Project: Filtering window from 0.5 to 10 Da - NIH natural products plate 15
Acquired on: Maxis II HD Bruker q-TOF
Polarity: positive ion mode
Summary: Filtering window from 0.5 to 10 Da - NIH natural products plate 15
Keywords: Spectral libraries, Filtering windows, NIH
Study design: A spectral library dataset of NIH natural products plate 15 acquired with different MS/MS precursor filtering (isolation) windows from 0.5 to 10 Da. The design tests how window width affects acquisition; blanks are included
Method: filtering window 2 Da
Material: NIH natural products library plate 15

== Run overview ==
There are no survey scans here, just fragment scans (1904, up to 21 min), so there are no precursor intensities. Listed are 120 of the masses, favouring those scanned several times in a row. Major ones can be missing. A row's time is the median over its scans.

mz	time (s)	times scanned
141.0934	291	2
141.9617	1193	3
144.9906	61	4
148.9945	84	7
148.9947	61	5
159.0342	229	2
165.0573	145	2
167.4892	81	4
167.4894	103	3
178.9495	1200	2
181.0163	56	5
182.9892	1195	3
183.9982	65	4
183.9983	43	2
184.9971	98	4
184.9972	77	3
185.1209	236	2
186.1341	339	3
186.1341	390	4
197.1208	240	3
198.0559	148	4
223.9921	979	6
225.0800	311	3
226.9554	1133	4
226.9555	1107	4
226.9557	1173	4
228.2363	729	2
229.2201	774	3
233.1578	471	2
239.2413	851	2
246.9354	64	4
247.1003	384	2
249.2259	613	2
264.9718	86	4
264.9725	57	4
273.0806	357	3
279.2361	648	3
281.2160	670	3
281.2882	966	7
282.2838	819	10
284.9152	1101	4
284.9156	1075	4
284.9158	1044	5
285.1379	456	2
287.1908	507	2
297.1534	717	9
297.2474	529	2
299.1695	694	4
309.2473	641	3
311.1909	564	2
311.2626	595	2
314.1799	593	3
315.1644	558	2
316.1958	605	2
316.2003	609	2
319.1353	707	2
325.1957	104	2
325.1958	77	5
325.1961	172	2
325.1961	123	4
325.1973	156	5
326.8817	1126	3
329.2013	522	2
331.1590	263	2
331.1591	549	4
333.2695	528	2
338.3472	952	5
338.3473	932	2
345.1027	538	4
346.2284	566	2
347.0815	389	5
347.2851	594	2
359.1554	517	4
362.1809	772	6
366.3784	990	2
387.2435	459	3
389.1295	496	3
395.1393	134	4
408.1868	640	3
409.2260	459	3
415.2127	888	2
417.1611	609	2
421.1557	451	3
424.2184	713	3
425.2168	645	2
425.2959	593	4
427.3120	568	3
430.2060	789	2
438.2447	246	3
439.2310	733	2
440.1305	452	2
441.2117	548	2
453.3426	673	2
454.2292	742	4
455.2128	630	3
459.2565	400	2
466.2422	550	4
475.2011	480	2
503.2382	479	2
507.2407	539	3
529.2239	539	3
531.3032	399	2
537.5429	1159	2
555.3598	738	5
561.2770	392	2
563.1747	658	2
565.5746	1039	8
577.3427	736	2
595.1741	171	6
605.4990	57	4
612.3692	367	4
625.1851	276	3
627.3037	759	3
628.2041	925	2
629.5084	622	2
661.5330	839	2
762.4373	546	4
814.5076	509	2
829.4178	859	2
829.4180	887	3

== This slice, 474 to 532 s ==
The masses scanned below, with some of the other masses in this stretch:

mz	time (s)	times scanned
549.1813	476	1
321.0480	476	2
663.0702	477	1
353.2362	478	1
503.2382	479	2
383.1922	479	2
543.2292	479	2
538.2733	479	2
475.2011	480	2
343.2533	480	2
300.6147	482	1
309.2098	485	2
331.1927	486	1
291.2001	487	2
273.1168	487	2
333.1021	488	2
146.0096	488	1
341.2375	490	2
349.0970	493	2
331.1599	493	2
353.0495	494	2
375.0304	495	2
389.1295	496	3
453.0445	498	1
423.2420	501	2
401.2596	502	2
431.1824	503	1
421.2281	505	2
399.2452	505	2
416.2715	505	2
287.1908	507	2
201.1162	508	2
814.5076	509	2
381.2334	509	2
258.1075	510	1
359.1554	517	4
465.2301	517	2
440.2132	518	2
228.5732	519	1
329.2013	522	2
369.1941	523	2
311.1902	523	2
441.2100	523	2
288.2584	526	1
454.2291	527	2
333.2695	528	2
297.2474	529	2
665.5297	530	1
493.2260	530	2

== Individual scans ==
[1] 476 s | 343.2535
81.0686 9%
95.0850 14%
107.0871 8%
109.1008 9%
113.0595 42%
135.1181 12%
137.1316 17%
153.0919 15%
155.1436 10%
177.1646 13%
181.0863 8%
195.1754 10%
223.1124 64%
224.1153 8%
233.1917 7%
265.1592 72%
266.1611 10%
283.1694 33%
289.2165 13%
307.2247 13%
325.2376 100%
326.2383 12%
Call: Low-mass fragments fit 135.1181 C10H15+. No confident formula. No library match.

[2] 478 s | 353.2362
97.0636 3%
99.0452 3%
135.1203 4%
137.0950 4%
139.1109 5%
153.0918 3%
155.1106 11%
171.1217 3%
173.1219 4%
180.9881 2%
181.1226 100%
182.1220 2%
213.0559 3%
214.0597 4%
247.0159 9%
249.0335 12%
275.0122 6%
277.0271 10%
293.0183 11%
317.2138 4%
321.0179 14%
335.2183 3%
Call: Tentative composition C20H33O5+. This spectrum alone may not be enough to confirm it.
Peak formulas, by exact mass: m/z 139.1109 C9H15O+ | m/z 181.1226 C11H17O2+

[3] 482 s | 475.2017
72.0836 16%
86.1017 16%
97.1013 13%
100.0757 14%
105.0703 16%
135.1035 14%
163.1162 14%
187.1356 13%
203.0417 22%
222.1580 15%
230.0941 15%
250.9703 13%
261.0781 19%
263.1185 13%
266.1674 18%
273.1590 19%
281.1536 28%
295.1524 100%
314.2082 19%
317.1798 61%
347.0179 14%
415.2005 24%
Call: Low-mass fragments fit 105.0703 C8H9+, 97.1013 C7H13+. No confident formula. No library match.

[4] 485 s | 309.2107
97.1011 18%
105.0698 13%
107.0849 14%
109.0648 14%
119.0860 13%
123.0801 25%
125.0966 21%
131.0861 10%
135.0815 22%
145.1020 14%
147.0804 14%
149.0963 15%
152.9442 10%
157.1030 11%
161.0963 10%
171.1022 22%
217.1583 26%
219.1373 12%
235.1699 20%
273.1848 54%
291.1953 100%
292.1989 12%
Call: Low-mass fragments fit 145.1020 C11H13+, 131.0861 C10H11+, 119.0860 C9H11+, 105.0698 C8H9+, 97.1011 C7H13+. No confident formula. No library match.

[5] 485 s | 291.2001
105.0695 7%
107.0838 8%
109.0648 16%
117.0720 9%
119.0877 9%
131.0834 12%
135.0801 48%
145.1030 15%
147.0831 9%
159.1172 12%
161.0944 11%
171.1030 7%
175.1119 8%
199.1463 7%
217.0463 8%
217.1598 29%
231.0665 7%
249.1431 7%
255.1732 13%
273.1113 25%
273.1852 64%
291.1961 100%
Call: Tentative composition C18H27O3+.
Peak formulas, by exact mass: m/z 105.0695 C8H9+ | m/z 109.0648 C7H9O+ | m/z 135.0801 C9H11O+ | m/z 159.1172 C12H15+ | m/z 171.1030 C9H15O3+ | m/z 175.1119 C12H15O+ | m/z 217.1598 C15H21O+ | m/z 255.1732 C18H23O+ | m/z 273.1852 C18H25O2+ | m/z 291.1961 C18H27O3+ precursor

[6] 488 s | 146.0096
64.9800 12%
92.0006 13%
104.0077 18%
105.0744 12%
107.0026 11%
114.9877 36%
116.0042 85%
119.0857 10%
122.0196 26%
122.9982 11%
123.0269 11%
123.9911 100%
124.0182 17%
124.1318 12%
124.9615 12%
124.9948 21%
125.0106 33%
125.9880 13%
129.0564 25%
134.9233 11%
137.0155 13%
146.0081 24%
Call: No confident formula. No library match.

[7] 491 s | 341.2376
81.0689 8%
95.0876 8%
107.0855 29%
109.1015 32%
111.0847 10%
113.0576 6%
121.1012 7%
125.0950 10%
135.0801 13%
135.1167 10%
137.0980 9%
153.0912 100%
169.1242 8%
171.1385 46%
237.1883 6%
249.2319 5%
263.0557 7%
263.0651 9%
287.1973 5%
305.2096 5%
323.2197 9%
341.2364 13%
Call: Low-mass fragments fit 121.1012 C9H13+, 109.1015 C8H13+, 107.0855 C8H11+. No confident formula. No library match.

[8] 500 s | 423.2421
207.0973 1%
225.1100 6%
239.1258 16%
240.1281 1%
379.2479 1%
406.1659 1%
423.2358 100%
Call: Tentatively Bonactin, CCC(O)CC1CCC(C(C)C(=O)OC(C)CC2CCC(C(C)C(=O)O)O2)O1 (C21H36O7, [M+Na]+). Likely class: Carboxylic acids and derivatives.
Chance of each structure for C21H36O7 [M+Na]+: Bonactin, CCC(O)CC1CCC(C(C)C(=O)OC(C)CC2CCC(C(C)C(=O)O)O2)O1: 61% | homononactyl nonactate, CCC(CC1CCC(C(C)C(=O)O)O1)OC(=O)C(C)C1CCC(CC(C)O)O1: 12% | Feigrisolide C, CCC(O)CC1CCC(O)C(C)C(=O)OC(C)CC2CCC(O2)C(C)C(=O)O1: 5% | COC(=O)C(C)C1CCC(CC(C)OC(=O)C(C)C2CCC(CC(C)O)O2)O1 (in silico): 3% | other: 19%
Peak formulas, by exact mass: m/z 225.1100 C10H18NaO4+ | m/z 239.1258 C11H20NaO4+ | m/z 423.2358 C21H36NaO7+ precursor

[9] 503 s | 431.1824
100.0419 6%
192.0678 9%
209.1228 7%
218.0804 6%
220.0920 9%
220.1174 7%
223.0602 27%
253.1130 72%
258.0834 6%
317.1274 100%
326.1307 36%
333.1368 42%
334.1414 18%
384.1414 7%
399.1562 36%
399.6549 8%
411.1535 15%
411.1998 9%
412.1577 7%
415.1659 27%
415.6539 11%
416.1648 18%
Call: Mass differences fit CH4O to 399.1562. No confident formula. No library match.

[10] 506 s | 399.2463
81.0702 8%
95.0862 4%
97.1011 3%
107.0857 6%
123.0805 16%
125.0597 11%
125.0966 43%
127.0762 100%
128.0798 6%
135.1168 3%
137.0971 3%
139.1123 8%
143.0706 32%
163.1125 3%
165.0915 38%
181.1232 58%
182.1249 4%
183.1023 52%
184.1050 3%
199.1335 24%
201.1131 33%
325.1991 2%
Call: Low-mass fragments fit 107.0857 C8H11+, 81.0702 C6H9+. No confident formula. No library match.

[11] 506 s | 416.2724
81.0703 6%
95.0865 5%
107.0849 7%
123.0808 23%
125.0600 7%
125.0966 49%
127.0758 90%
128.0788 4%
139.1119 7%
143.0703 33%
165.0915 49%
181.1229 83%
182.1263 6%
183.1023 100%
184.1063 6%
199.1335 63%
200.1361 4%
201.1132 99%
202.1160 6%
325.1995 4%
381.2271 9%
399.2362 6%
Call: Low-mass fragments fit 95.0865 C7H11+, 81.0703 C6H9+. No confident formula. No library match.

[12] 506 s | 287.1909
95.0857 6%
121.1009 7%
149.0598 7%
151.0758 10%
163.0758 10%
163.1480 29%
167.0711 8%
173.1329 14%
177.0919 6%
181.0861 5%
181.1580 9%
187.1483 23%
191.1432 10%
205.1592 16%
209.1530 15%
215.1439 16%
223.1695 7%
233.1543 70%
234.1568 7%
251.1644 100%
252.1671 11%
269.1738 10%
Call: Low-mass fragments fit 95.0857 C7H11+. No confident formula. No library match.

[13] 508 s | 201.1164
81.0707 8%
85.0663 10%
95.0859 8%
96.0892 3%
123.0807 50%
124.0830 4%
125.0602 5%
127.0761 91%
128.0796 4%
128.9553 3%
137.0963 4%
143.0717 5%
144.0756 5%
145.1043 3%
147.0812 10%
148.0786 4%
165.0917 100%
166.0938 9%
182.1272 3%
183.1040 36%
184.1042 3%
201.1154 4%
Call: Mass differences fit H2O to 183.1040. Low-mass fragments fit 95.0859 C7H11+, 81.0707 C6H9+. No confident formula. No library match.

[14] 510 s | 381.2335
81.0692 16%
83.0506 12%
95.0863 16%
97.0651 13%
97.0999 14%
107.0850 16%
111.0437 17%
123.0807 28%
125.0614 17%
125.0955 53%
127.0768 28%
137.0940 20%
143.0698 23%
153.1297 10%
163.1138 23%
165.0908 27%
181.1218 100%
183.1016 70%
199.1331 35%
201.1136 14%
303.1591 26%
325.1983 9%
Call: Low-mass fragments fit 127.0768 C7H11O2+, 95.0863 C7H11+, 83.0506 C5H7O+. No confident formula. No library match.

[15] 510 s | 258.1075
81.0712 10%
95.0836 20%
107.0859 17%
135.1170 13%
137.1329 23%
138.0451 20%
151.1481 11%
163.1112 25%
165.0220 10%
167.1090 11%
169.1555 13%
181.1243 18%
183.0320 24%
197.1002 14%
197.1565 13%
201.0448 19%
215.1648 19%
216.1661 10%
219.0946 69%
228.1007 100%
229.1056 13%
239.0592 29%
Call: No confident formula. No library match.

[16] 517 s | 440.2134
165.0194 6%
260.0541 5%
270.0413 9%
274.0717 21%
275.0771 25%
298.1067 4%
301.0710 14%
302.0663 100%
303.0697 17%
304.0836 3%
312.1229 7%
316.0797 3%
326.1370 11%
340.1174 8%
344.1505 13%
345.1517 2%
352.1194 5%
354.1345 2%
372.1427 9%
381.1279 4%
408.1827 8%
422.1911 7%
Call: Tentative composition C25H30NO6+.
Peak formulas, by exact mass: m/z 165.0194 C8H5O4+ | m/z 260.0541 C13H10NO5+ | m/z 270.0413 C14H8NO5+ | m/z 274.0717 C14H12NO5+ | m/z 298.1067 C17H16NO4+ | m/z 301.0710 C16H13O6+ | m/z 302.0663 C15H12NO6+ | m/z 312.1229 C18H18NO4+ | m/z 326.1370 C19H20NO4+ | m/z 340.1174 C19H18NO5+ | m/z 344.1505 C19H22NO5+ | m/z 352.1194 C20H18NO5+ | m/z 372.1427 C20H22NO6+ | m/z 408.1827 C24H26NO5+

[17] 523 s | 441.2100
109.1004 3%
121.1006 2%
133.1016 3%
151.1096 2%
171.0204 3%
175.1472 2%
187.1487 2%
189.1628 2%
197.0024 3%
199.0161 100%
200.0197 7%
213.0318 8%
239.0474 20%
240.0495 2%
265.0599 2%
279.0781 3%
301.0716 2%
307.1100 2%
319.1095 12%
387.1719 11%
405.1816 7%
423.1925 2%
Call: Tentative composition C23H34ClO6+. A better scan would help confirm this.
Peak formulas, by exact mass: m/z 199.0161 C9H8ClO3+ | m/z 213.0318 C10H10ClO3+ | m/z 239.0474 C12H12ClO3+ | m/z 387.1719 C23H28ClO3+ | m/z 405.1816 C23H30ClO4+

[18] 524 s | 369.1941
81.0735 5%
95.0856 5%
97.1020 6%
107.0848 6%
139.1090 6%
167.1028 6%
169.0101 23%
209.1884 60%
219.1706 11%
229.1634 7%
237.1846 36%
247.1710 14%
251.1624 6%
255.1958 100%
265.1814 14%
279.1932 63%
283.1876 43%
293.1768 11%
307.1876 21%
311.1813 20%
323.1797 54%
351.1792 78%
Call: [M+Na]+ of C17H30O7; a weak lead is 3-Hydroxytetradecane-1,3,4-tricarboxylate, CCCCCCCCCCC(C(=O)O)C(O)(CCC(=O)O)C(=O)O or something close to it. Likely class: Carboxylic acids and derivatives.
Chance of each structure for C17H30O7 [M+Na]+: 3-Hydroxytetradecane-1,3,4-tricarboxylate, CCCCCCCCCCC(C(=O)O)C(O)(CCC(=O)O)C(=O)O: 43% | 2-hydroxytetradecane-1,2,3-tricarboxylic acid, CCCCCCCCCCCC(C(=O)O)C(O)(CC(=O)O)C(=O)O: 13% | 2,3-dihydroxy-2-tridecanoylbutanedioic acid, CCCCCCCCCCCCC(=O)C(O)(C(=O)O)C(O)C(=O)O: 6% | 2-hydroxy-2-(2-oxo-2-undecoxyethyl)butanedioic acid, CCCCCCCCCCCOC(=O)CC(O)(CC(=O)O)C(=O)O: 4% | 1-dodecoxyethane-1,1,2-tricarboxylic acid, CCCCCCCCCCCCOC(CC(=O)O)(C(=O)O)C(=O)O: 3% | other: 31%
Peak formulas, by exact mass: m/z 95.0856 C7H11+ | m/z 97.1020 C7H13+ | m/z 107.0848 C8H11+ | m/z 139.1090 C7H16NaO+ | m/z 169.0101 C5H6NaO5+ | m/z 209.1884 C12H26NaO+ | m/z 247.1710 C16H23O2+ | m/z 251.1624 C13H24NaO3+ | m/z 255.1958 C15H27O3+ | m/z 265.1814 C16H25O3+ | m/z 279.1932 C15H28NaO3+ | m/z 283.1876 C14H28NaO4+ | m/z 293.1768 C17H25O4+ | m/z 307.1876 C16H28NaO4+ | m/z 311.1813 C15H28NaO5+ | m/z 351.1792 C17H28NaO6+

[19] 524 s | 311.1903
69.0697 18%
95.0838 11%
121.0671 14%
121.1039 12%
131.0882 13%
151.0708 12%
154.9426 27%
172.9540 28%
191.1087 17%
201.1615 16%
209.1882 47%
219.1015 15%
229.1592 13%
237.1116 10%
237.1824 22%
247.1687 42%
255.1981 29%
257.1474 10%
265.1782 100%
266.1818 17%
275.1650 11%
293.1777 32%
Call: Elutes with scan 18, and the two masses fit one molecule, C17H30O7, as [M+Na]+ there and [M+H-2H2O]+ here. Without that clue: Mass differences fit H2O to 293.1777. Low-mass fragments fit 69.0697 C5H9+. No confident formula. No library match.

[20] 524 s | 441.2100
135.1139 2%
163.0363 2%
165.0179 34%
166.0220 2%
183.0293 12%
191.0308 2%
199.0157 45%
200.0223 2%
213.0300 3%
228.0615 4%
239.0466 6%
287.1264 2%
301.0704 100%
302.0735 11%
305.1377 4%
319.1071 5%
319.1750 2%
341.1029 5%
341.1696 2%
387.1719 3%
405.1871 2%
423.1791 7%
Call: Tentative composition C23H34ClO6+. A better scan would help confirm this. Much of the strong signal is not assigned to this ion.

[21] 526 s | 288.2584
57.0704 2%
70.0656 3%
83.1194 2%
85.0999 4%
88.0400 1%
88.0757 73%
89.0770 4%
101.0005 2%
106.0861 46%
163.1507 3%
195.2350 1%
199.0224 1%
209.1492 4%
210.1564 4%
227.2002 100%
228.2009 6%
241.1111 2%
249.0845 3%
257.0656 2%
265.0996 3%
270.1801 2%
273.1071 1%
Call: Low-mass fragments fit 88.0757 C4H10NO+. No confident formula. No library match.

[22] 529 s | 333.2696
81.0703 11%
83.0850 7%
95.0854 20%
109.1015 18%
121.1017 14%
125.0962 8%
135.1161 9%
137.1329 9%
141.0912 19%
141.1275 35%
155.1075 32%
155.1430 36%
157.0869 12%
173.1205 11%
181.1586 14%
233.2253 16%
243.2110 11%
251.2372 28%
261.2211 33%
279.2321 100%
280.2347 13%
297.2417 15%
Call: Low-mass fragments fit 121.1017 C9H13+, 109.1015 C8H13+, 95.0854 C7H11+, 83.0850 C6H11+, 81.0703 C6H9+. No confident formula. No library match.

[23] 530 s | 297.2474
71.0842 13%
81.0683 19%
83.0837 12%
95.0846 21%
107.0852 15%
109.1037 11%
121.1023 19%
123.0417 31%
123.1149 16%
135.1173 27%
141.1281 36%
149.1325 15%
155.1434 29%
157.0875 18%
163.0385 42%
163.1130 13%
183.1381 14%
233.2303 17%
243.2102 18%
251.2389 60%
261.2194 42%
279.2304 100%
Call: Mass differences fit CH2O2 + H2O to 233.2303. No confident formula. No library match.

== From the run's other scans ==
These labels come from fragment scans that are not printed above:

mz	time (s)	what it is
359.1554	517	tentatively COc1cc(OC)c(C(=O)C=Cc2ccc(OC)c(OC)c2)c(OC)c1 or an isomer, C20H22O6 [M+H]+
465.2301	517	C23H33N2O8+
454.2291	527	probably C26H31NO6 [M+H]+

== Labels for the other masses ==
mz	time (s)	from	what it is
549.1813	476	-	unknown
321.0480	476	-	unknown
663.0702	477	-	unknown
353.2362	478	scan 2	tentatively C20H33O5+
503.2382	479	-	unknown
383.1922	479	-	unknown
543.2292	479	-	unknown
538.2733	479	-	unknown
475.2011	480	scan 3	unknown
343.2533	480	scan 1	unknown
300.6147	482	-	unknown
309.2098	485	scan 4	unknown
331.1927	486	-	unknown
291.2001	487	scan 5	tentatively C18H27O3+
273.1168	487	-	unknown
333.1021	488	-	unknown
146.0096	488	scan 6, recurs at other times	unknown (perhaps background, or a peak's tail)
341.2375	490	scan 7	unknown
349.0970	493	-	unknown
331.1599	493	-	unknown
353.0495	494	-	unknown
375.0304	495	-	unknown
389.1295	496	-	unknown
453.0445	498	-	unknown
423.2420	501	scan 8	tentatively Bonactin, C21H36O7 [M+Na]+
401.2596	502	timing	probably [M+H]+ of the molecule that gives 423.2420 (tentatively Bonactin)
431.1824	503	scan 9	unknown
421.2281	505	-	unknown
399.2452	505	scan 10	unknown
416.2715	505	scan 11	unknown
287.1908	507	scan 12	unknown
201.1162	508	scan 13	unknown
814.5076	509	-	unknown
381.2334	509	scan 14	unknown
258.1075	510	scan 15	unknown
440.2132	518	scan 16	tentatively C25H30NO6+
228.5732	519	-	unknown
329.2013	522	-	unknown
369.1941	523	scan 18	tentatively 3-Hydroxytetradecane-1,3,4-tricarboxylate or an isomer, C17H30O7 [M+Na]+
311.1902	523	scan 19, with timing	probably [M+H-2H2O]+ of the molecule that gives 369.1941 (tentatively 3-Hydroxytetradecane-1,3,4-tricarboxylate or an isomer)
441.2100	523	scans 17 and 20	tentatively C23H34ClO6+
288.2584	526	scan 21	unknown
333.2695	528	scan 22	unknown
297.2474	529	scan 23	unknown
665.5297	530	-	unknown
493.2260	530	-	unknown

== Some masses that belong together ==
- At 501 s, 2 masses probably come from one molecule, tentatively Bonactin (C21H36O7): 423.2420 [M+Na]+ and 401.2596 [M+H]+.
- At 523 s, 2 masses probably come from one molecule, tentatively 3-Hydroxytetradecane-1,3,4-tricarboxylate or an isomer (C17H30O7): 369.1941 [M+Na]+ and 311.1902 [M+H-2H2O]+.